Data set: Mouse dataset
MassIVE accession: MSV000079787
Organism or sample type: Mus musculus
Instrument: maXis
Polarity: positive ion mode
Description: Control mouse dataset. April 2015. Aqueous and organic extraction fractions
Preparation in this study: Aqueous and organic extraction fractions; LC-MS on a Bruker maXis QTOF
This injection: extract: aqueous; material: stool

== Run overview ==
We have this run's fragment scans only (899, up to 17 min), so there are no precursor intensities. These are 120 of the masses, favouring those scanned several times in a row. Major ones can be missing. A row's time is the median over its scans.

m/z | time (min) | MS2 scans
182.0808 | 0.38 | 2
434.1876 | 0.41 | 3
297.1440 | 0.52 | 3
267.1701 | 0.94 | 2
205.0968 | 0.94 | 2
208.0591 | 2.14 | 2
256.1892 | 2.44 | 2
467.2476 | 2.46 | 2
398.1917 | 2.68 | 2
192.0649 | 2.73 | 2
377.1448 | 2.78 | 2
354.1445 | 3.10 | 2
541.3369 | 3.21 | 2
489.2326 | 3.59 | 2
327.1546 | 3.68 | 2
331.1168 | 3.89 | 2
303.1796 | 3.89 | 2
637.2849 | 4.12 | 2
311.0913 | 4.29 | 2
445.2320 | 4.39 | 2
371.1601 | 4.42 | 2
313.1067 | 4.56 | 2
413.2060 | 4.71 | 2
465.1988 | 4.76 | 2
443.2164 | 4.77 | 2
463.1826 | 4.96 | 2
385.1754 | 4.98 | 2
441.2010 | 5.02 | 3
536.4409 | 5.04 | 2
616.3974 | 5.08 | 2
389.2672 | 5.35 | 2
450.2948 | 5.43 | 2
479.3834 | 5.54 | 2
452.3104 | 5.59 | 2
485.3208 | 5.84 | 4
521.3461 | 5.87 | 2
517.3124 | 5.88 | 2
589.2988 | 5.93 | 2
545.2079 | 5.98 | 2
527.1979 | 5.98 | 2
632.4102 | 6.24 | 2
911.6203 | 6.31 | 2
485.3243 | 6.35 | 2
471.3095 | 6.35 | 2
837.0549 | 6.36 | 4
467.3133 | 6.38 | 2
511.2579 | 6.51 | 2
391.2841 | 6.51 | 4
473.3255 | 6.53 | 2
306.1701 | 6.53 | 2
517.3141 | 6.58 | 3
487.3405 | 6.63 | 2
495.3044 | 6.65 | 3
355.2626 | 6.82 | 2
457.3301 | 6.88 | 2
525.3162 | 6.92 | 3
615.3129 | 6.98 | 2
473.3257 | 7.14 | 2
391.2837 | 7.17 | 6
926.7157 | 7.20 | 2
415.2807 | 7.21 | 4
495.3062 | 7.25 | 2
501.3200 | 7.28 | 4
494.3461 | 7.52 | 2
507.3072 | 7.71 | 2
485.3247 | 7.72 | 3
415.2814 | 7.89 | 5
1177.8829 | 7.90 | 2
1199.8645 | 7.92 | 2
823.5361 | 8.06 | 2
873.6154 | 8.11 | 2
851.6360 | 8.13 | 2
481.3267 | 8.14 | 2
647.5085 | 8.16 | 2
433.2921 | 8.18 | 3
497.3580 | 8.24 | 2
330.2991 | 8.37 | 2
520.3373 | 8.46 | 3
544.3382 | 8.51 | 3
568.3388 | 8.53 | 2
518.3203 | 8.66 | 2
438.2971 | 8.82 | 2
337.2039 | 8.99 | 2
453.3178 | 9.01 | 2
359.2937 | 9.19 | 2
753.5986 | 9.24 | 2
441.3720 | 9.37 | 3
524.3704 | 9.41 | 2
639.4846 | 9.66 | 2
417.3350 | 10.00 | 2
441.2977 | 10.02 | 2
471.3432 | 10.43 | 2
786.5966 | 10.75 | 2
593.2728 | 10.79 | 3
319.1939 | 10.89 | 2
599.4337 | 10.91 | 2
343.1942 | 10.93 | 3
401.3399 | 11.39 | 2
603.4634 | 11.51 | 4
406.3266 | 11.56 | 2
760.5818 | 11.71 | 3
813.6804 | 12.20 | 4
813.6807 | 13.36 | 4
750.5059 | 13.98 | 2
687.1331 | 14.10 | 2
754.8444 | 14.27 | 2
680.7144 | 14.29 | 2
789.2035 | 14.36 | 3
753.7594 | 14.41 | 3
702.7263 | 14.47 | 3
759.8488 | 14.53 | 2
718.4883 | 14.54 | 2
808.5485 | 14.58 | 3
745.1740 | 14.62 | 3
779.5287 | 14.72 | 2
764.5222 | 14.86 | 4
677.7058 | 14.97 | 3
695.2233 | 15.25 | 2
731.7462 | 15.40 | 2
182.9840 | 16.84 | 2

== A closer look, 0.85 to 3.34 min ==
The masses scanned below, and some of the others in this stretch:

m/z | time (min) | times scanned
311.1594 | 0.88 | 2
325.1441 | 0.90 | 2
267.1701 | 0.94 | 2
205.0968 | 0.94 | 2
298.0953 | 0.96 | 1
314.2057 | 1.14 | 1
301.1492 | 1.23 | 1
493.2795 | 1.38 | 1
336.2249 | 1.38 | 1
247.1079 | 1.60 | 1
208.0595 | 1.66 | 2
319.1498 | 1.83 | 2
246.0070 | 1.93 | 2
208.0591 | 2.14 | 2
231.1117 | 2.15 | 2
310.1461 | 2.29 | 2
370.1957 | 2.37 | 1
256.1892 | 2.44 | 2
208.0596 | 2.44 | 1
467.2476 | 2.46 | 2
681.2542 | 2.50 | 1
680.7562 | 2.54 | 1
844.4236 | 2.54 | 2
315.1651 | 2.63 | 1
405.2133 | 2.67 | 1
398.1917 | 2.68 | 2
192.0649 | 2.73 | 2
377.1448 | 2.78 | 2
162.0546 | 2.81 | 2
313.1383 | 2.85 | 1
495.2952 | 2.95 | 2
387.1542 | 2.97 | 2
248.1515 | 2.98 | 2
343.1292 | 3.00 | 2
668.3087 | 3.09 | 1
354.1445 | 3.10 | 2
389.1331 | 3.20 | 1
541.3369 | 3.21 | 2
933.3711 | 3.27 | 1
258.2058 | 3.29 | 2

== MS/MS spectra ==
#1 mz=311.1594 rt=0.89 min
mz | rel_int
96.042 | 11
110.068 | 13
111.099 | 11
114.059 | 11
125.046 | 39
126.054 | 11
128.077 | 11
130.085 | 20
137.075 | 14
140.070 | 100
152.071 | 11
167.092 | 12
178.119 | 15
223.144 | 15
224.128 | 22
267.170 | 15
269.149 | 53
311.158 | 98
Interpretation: Ion formula probably C15H23N2O5+.
Peak formulas, by exact mass: 125.046 = C6H7NO2+• | 126.054 = C6H8NO2+ | 130.085 = C6H12NO2+ | 140.070 = C7H10NO2+ | 152.071 = C8H10NO2+ | 167.092 = C9H13NO2+• | 223.144 = C12H19N2O2+ loss of C3H4O3 | 224.128 = C12H18NO3+ loss of C3H5NO2 | 267.170 = C14H23N2O3+ loss of CO2 | 269.149 = C13H21N2O4+ loss of C2H2O | 311.158 = precursor

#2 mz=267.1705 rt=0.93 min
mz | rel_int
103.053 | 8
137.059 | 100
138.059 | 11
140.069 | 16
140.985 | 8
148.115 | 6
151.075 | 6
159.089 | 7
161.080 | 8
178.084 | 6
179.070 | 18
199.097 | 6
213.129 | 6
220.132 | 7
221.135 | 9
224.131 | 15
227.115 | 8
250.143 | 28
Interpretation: Likely formula C14H22N2O3 ([M+H]+, ion C14H23N2O3+). Likely class: Phenols.
Peak formulas, by exact mass: 103.053 = C8H7+ | 137.059 = C8H9O2+ | 140.069 = C7H10NO2+ | 151.075 = C9H11O2+ | 179.070 = C10H11O3+ loss of C4H12N2 | 220.132 = C13H18NO2+ loss of CH5NO | 250.143 = C14H20NO3+ loss of NH3
Candidates for C14H22N2O3 [M+H]+, with the chance of each: COc1cc(CCC(=O)NCCCCN)ccc1O, p=22% | something else, p=78%

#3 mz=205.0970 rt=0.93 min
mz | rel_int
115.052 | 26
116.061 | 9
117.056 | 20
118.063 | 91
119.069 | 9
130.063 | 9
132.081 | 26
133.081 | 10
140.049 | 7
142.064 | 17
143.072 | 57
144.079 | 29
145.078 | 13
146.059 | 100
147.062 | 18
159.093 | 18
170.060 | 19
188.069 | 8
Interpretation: [M+H]+ of C11H12N2O2. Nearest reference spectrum Tryptophan, NC(Cc1c[nH]c2ccccc12)C(=O)O; the fit is partial, so an isomer is as likely. Compound class: Organoheterocyclic compounds > Indoles and derivatives.
Peak formulas, by exact mass: 115.052 = C9H7+ loss of C2H6N2O2 | 117.056 = C8H7N+• | 118.063 = C8H8N+ loss of C3H5NO2 | 130.063 = C9H8N+ loss of C2H5NO2 | 132.081 = C9H10N+ loss of C2H3NO2 | 142.064 = C10H8N+ loss of CH5NO2 | 143.072 = C10H9N+• | 146.059 = C9H8NO+ loss of C2H5NO | 170.060 = C11H8NO+ loss of H2O + NH3 | 188.069 = C11H10NO2+ loss of NH3

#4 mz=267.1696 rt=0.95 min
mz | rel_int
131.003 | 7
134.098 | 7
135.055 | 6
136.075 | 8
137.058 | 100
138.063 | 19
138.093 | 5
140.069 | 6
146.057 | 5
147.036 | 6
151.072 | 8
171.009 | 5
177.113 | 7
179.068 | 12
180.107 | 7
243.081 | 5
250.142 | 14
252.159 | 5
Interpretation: Likely formula C14H22N2O3 ([M+H]+, ion C14H23N2O3+).
Peak formulas, by exact mass: 135.055 = C7H7N2O+ | 136.075 = C8H10NO+ | 137.058 = C8H9O2+ | 250.142 = C14H20NO3+ loss of NH3
Candidates for C14H22N2O3 [M+H]+, with the chance of each: COc1cc(CCC(=O)NCCCCN)ccc1O, p=22% | something else, p=78%

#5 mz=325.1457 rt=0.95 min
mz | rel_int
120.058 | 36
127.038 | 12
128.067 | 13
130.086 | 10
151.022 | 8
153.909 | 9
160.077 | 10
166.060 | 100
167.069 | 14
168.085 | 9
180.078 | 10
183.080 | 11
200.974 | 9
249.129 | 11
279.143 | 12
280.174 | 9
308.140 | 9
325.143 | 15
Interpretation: Not annotated.

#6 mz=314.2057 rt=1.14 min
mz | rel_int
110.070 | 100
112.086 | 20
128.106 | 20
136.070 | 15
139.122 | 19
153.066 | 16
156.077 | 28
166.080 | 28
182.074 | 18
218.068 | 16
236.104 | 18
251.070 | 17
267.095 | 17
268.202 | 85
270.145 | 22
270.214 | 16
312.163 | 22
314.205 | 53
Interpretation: Ion formula probably C15H28N3O4+.

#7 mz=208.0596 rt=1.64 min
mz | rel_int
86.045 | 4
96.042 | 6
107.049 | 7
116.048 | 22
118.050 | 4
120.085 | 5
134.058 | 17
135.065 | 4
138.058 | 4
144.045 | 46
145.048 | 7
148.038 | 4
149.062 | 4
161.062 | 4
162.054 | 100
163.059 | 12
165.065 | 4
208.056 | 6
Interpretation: Likely formula C10H9NO4 ([M+H]+, ion C10H10NO4+). Likely class: Indoles and derivatives.
Peak formulas, by exact mass: 107.049 = C7H7O+ | 116.048 = C8H6N+ loss of C2H4O4 | 134.058 = C8H8NO+ loss of C2H2O3 | 144.045 = C9H6NO+ loss of CH2O2 + H2O | 148.038 = C8H6NO2+ loss of C2H4O2 | 162.054 = C9H8NO2+ loss of CH2O2
Candidates for C10H9NO4 [M+H]+, with the chance of each: 2-(7-hydroxy-2-oxo-1,3-dihydroindol-3-yl)acetic acid, O=C(O)CC1C(=O)Nc2c(O)cccc21, p=14% | 2-(6-hydroxy-2-oxo-1,3-dihydroindol-3-yl)acetic acid, O=C(O)CC1C(=O)Nc2cc(O)ccc21, p=5% | 2-(5-hydroxy-2-oxo-1,3-dihydroindol-3-yl)acetic acid, O=C(O)CC1C(=O)Nc2ccc(O)cc21 (in silico), p=3% | something else, p=78%

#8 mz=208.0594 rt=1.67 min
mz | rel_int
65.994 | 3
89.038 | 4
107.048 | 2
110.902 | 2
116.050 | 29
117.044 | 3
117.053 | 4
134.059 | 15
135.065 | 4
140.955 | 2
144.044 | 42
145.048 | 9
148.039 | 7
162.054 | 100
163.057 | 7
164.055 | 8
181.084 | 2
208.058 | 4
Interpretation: Likely formula C10H9NO4 ([M+H]+, ion C10H10NO4+). Likely class: Indoles and derivatives.
Peak formulas, by exact mass: 116.050 = C8H6N+ loss of C2H4O4 | 134.059 = C8H8NO+ loss of C2H2O3 | 144.044 = C9H6NO+ loss of CH2O2 + H2O | 148.039 = C8H6NO2+ loss of C2H4O2 | 162.054 = C9H8NO2+ loss of CH2O2 | 208.058 = precursor
Candidates for C10H9NO4 [M+H]+, with the chance of each: 2-(7-hydroxy-2-oxo-1,3-dihydroindol-3-yl)acetic acid, O=C(O)CC1C(=O)Nc2c(O)cccc21, p=14% | 2-(6-hydroxy-2-oxo-1,3-dihydroindol-3-yl)acetic acid, O=C(O)CC1C(=O)Nc2cc(O)ccc21, p=5% | 2-(5-hydroxy-2-oxo-1,3-dihydroindol-3-yl)acetic acid, O=C(O)CC1C(=O)Nc2ccc(O)cc21 (in silico), p=3% | something else, p=78%

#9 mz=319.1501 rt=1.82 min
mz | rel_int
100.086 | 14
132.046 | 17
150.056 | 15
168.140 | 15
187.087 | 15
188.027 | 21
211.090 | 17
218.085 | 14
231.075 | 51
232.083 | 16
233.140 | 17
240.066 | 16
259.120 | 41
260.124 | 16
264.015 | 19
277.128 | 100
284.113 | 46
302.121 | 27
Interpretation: Likely formula C14H18N6O3 ([M+H]+, ion C14H19N6O3+). This scan alone may not settle the call.
Peak formulas, by exact mass: 100.086 = C4H10N3+ | 231.075 = C12H11N2O3+ loss of C2H8N4 | 233.140 = C12H17N4O+ loss of C2H2N2O2 | 277.128 = C13H17N4O3+ loss of CH2N2 | 284.113 = C14H14N5O2+ loss of H2O + NH3 | 302.121 = C14H16N5O3+ loss of NH3

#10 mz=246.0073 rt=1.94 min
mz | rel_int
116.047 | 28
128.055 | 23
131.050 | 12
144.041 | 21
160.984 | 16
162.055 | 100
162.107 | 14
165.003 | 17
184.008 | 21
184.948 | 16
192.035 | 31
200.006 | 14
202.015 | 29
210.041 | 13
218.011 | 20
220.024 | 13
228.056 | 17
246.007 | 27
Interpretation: Neutral losses: CO to 218.011.

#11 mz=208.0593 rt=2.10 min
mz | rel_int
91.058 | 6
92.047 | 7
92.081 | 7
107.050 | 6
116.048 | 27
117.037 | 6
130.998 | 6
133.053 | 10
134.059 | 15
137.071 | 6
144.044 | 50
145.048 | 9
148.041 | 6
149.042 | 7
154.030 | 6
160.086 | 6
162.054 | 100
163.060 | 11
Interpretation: Ion formula probably C10H10NO4+. This scan alone may not settle the call.
Peak formulas, by exact mass: 116.048 = C8H6N+ loss of C2H4O4 | 134.059 = C8H8NO+ loss of C2H2O3 | 144.044 = C9H6NO+ loss of CH2O2 + H2O | 162.054 = C9H8NO2+ loss of CH2O2

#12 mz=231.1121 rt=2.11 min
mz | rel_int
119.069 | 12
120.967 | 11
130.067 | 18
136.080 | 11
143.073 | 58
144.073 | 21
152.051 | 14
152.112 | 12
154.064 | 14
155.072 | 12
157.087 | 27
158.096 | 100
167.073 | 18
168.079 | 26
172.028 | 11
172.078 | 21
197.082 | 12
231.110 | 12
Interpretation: Likely formula C13H14N2O2 ([M+H]+, ion C13H15N2O2+).

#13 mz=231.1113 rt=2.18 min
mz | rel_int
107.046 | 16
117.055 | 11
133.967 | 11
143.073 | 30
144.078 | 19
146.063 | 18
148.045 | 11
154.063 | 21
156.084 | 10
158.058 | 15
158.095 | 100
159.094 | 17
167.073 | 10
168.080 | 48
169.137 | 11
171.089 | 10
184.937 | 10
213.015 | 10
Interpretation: The ion is C13H15N2O2+.
Peak formulas, by exact mass: 143.073 = C10H9N+• | 154.063 = C11H8N+ loss of C2H7NO2 | 158.095 = C11H12N+ loss of C2H3NO2 | 167.073 = C12H9N+• | 168.080 = C12H10N+ loss of CH5NO2
Candidates for C13H14N2O2 [M+H]+, with the chance of each: Tetrahydroharman-3-carboxylic acid, CC1NC(C(=O)O)Cc2c1[nH]c1ccccc21, p=16% | something else, p=84%

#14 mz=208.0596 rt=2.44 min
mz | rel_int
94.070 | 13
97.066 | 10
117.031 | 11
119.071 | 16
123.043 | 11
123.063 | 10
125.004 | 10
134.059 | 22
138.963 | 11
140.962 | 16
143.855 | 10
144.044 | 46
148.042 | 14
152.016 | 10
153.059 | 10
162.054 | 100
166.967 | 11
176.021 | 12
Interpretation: The ion is C10H10NO4+.
Peak formulas, by exact mass: 119.071 = C8H9N+• | 123.043 = C7H7O2+ loss of C3H3NO2 | 134.059 = C8H8NO+ loss of C2H2O3 | 144.044 = C9H6NO+ loss of CH2O2 + H2O | 162.054 = C9H8NO2+ loss of CH2O2

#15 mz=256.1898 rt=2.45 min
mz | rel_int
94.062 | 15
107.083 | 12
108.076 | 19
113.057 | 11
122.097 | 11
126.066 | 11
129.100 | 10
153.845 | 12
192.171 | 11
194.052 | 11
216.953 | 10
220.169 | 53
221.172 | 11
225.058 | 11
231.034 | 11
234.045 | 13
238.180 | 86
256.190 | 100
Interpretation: The ion is C14H26NO3+.

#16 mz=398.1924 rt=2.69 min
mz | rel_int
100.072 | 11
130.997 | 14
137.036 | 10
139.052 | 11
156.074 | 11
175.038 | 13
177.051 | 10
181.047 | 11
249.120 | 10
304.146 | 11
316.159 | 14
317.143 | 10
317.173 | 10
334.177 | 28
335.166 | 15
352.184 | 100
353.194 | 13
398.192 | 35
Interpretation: Neutral losses: CH2O2 to 352.184, CH2O2 + H2O to 334.177.

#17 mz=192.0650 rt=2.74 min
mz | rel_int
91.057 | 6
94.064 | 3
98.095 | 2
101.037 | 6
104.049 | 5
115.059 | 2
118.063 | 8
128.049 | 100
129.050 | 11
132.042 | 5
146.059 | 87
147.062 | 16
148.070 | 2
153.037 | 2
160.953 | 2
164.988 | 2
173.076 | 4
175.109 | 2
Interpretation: Neutral losses: CH2O2 to 146.059, CH2O2 + H2O to 128.049. Ranked ion formulas (unconfirmed): C10H10NO3+ 0.94. The first would be C10H9NO3 as [M+H]+. If C10H10NO3+: fragments: 146.059 C9H8NO+, 128.049 C9H6N+, 104.049 C7H6N+. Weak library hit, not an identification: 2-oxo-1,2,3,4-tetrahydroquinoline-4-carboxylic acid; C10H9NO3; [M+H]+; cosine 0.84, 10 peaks.

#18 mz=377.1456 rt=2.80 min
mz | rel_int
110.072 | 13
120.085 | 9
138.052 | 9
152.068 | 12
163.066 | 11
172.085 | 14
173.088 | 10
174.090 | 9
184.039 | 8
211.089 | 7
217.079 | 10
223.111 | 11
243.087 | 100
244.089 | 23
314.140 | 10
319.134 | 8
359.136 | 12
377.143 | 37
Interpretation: [M+H]+ of C17H20N4O6; best candidate, uncertain: Riboflavin, Cc1cc2nc3c(=O)[nH]c(=O)nc-3n(CC(O)C(O)C(O)CO)c2cc1C. Likely class: Pteridines and derivatives.
Peak formulas, by exact mass: 172.085 = C10H10N3+ | 174.090 = C11H12NO+ | 184.039 = C11H6NO2+ | 243.087 = C12H11N4O2+ | 377.143 = precursor
Candidates for C17H20N4O6 [M+H]+, with the chance of each: Riboflavin, Cc1cc2nc3c(=O)[nH]c(=O)nc-3n(CC(O)C(O)C(O)CO)c2cc1C, p=56% | Cc1ccc2c(nc3c(=O)[nH]c(=O)nc-3n2CC(O)C(O)C(O)CO)c1C, p=6% | something else, p=38%

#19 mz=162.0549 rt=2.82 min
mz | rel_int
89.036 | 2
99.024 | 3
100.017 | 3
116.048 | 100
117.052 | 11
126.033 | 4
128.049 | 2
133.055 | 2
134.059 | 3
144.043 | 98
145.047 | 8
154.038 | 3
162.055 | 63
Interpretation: Likely formula C9H7NO2 ([M+H]+, ion C9H8NO2+).
Peak formulas, by exact mass: 116.048 = C8H6N+ loss of CH2O2 | 144.043 = C9H6NO+ loss of H2O | 162.055 = precursor
Candidates for C9H7NO2 [M+H]+, with the chance of each: 2,4-Quinolinediol, Oc1cc(O)c2ccccc2n1, p=21% | 2,8-Quinolinediol, O=c1ccc2cccc(O)c2[nH]1, p=6% | quinoline-2,6-diol, Oc1ccc2nc(O)ccc2c1, p=4% | 7-hydroxy-1H-quinolin-2-one, O=c1ccc2ccc(O)cc2[nH]1, p=4% | something else, p=65%

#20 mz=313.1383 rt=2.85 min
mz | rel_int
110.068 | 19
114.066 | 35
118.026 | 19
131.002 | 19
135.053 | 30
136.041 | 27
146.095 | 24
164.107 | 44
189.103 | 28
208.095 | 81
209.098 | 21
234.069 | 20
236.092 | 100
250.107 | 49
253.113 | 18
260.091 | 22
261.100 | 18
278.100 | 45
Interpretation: Ion formula probably C14H21N2O6+.
Peak formulas, by exact mass: 146.095 = C10H12N+ | 164.107 = C10H14NO+ | 208.095 = C11H14NO3+ | 236.092 = C12H14NO4+ loss of C2H7NO2 | 250.107 = C13H16NO4+ loss of CH5NO2 | 260.091 = C14H14NO4+ loss of 2 H2O + NH3 | 261.100 = C14H15NO4+• | 278.100 = C14H16NO5+ loss of H2O + NH3

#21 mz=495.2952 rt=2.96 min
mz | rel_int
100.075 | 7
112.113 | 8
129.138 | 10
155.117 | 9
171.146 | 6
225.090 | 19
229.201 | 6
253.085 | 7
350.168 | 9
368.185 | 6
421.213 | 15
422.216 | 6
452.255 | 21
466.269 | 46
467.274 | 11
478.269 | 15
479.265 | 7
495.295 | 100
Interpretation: Likely formula C28H38N4O4 ([M+H]+, ion C28H39N4O4+).
Peak formulas, by exact mass: 100.075 = C5H10NO+ | 112.113 = C7H14N+ | 129.138 = C7H17N2+ | 155.117 = C8H15N2O+ | 225.090 = C15H13O2+ | 229.201 = C11H25N4O+ | 253.085 = C16H13O3+ | 368.185 = C22H26NO4+ | 421.213 = C25H29N2O4+ loss of C3H10N2 | 452.255 = C26H34N3O4+ loss of C2H5N | 466.269 = C27H36N3O4+ loss of CH3N | 478.269 = C28H36N3O4+ loss of NH3 | 479.265 = C27H35N4O4+ loss of CH4 | 495.295 = precursor
Candidates for C28H38N4O4 [M+H]+, with the chance of each: O=C1CC2NCCCNCCCCN(CCCN1)C(=O)CCc1ccc(O)c(c1)Oc1ccc2cc1 (in silico), p=8% | O=C1CC2NCCCNCCCCN(CCCN1)C(=O)C(Cc1ccc(O)cc1)c1cc2ccc1O (in silico), p=3% | something else, p=89%

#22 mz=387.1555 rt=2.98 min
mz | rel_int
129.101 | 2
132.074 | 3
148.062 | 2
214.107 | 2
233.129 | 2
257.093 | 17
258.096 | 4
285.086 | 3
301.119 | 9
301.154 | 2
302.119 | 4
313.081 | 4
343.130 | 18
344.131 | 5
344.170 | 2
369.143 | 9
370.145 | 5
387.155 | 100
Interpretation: Neutral losses: H2O to 369.143, C3H2O3 to 301.154.

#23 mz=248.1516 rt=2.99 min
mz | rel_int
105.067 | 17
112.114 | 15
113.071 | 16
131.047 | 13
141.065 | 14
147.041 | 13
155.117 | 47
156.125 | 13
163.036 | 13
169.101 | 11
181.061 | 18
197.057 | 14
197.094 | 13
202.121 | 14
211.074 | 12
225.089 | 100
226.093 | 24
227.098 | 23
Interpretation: Small ions: 169.101 C13H13+, 113.071 C5H9N2O+.

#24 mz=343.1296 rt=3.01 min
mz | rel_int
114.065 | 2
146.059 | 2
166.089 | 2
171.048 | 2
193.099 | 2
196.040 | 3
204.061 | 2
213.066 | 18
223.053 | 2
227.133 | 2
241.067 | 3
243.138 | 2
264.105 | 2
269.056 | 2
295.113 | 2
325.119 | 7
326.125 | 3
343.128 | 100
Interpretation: Neutral losses: H2O to 325.119.

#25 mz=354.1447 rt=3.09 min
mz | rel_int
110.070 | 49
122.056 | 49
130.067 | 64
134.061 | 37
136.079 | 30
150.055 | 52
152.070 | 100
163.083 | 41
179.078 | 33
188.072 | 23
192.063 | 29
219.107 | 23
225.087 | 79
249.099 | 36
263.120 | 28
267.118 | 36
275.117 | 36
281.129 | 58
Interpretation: Unassigned.

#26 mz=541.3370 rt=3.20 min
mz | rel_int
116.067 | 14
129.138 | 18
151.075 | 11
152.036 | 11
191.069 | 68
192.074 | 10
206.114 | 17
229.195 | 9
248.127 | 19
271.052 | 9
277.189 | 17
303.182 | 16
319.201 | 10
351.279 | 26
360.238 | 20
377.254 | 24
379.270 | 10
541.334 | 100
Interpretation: Small ions: 129.138 C7H17N2+.

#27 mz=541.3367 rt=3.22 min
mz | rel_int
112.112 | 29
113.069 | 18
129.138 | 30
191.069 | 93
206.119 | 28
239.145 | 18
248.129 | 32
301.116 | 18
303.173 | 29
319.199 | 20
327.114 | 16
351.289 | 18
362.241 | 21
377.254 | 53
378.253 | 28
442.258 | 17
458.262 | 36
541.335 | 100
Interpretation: Small ions: 129.138 C7H17N2+, 112.112 C7H14N+.

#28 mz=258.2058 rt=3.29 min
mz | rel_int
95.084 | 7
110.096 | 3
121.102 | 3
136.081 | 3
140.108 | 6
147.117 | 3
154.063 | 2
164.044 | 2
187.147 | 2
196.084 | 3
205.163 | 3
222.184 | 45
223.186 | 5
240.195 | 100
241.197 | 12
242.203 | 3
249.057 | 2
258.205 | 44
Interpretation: Likely formula C14H27NO3 ([M+H]+, ion C14H28NO3+). This scan alone may not settle the call.
Peak formulas, by exact mass: 95.084 = C7H11+ | 222.184 = C14H24NO+ loss of 2 H2O | 240.195 = C14H26NO2+ loss of H2O | 258.205 = precursor

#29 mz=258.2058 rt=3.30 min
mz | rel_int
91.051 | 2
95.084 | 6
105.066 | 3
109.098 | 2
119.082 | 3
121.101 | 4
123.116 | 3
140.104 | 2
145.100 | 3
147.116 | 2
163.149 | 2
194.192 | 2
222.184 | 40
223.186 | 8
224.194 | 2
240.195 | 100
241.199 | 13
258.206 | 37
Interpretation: Likely formula C14H27NO3 ([M+H]+, ion C14H28NO3+).
Peak formulas, by exact mass: 95.084 = C7H11+ | 222.184 = C14H24NO+ loss of 2 H2O | 240.195 = C14H26NO2+ loss of H2O | 258.206 = precursor
Candidates for C14H27NO3 [M+H]+, with the chance of each: CC1NC(CCCCCCCC(=O)O)CCC1O, p=20% | something else, p=80%

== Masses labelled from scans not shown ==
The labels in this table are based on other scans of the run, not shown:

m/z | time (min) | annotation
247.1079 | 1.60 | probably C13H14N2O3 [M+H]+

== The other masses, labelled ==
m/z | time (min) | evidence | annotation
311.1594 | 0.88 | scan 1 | tentatively C15H23N2O5+
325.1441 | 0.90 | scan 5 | unassigned
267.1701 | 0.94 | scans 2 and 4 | probably C14H22N2O3 [M+H]+
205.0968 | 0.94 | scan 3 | tentatively Tryptophan or an isomer, C11H12N2O2 [M+H]+
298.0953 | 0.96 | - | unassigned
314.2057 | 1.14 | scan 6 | tentatively C15H28N3O4+
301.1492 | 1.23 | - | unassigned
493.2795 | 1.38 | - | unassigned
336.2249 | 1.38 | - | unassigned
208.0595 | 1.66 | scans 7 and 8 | probably C10H9NO4 [M+H]+
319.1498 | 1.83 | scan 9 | probably C14H18N6O3 [M+H]+
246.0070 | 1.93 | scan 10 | unassigned
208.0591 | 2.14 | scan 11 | tentatively C10H10NO4+
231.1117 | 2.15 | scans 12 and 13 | probably C13H14N2O2 [M+H]+
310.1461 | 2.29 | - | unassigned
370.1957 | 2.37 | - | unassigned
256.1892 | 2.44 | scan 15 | probably C14H26NO3+
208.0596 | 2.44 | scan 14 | C10H10NO4+
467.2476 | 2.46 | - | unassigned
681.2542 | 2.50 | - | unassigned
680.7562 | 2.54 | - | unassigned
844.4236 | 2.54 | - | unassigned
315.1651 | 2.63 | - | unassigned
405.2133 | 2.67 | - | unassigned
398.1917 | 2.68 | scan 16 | unassigned
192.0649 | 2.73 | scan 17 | unassigned
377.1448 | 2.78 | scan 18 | tentatively Riboflavin, C17H20N4O6 [M+H]+
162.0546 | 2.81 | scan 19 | probably C9H7NO2 [M+H]+
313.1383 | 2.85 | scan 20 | tentatively C14H21N2O6+
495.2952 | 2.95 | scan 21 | probably C28H38N4O4 [M+H]+
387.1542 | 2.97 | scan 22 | unassigned
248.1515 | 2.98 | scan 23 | unassigned
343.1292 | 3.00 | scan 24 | unassigned
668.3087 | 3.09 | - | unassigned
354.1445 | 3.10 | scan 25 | unassigned
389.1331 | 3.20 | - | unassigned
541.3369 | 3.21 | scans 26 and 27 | unassigned
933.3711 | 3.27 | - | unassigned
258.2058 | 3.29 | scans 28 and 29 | probably C14H27NO3 [M+H]+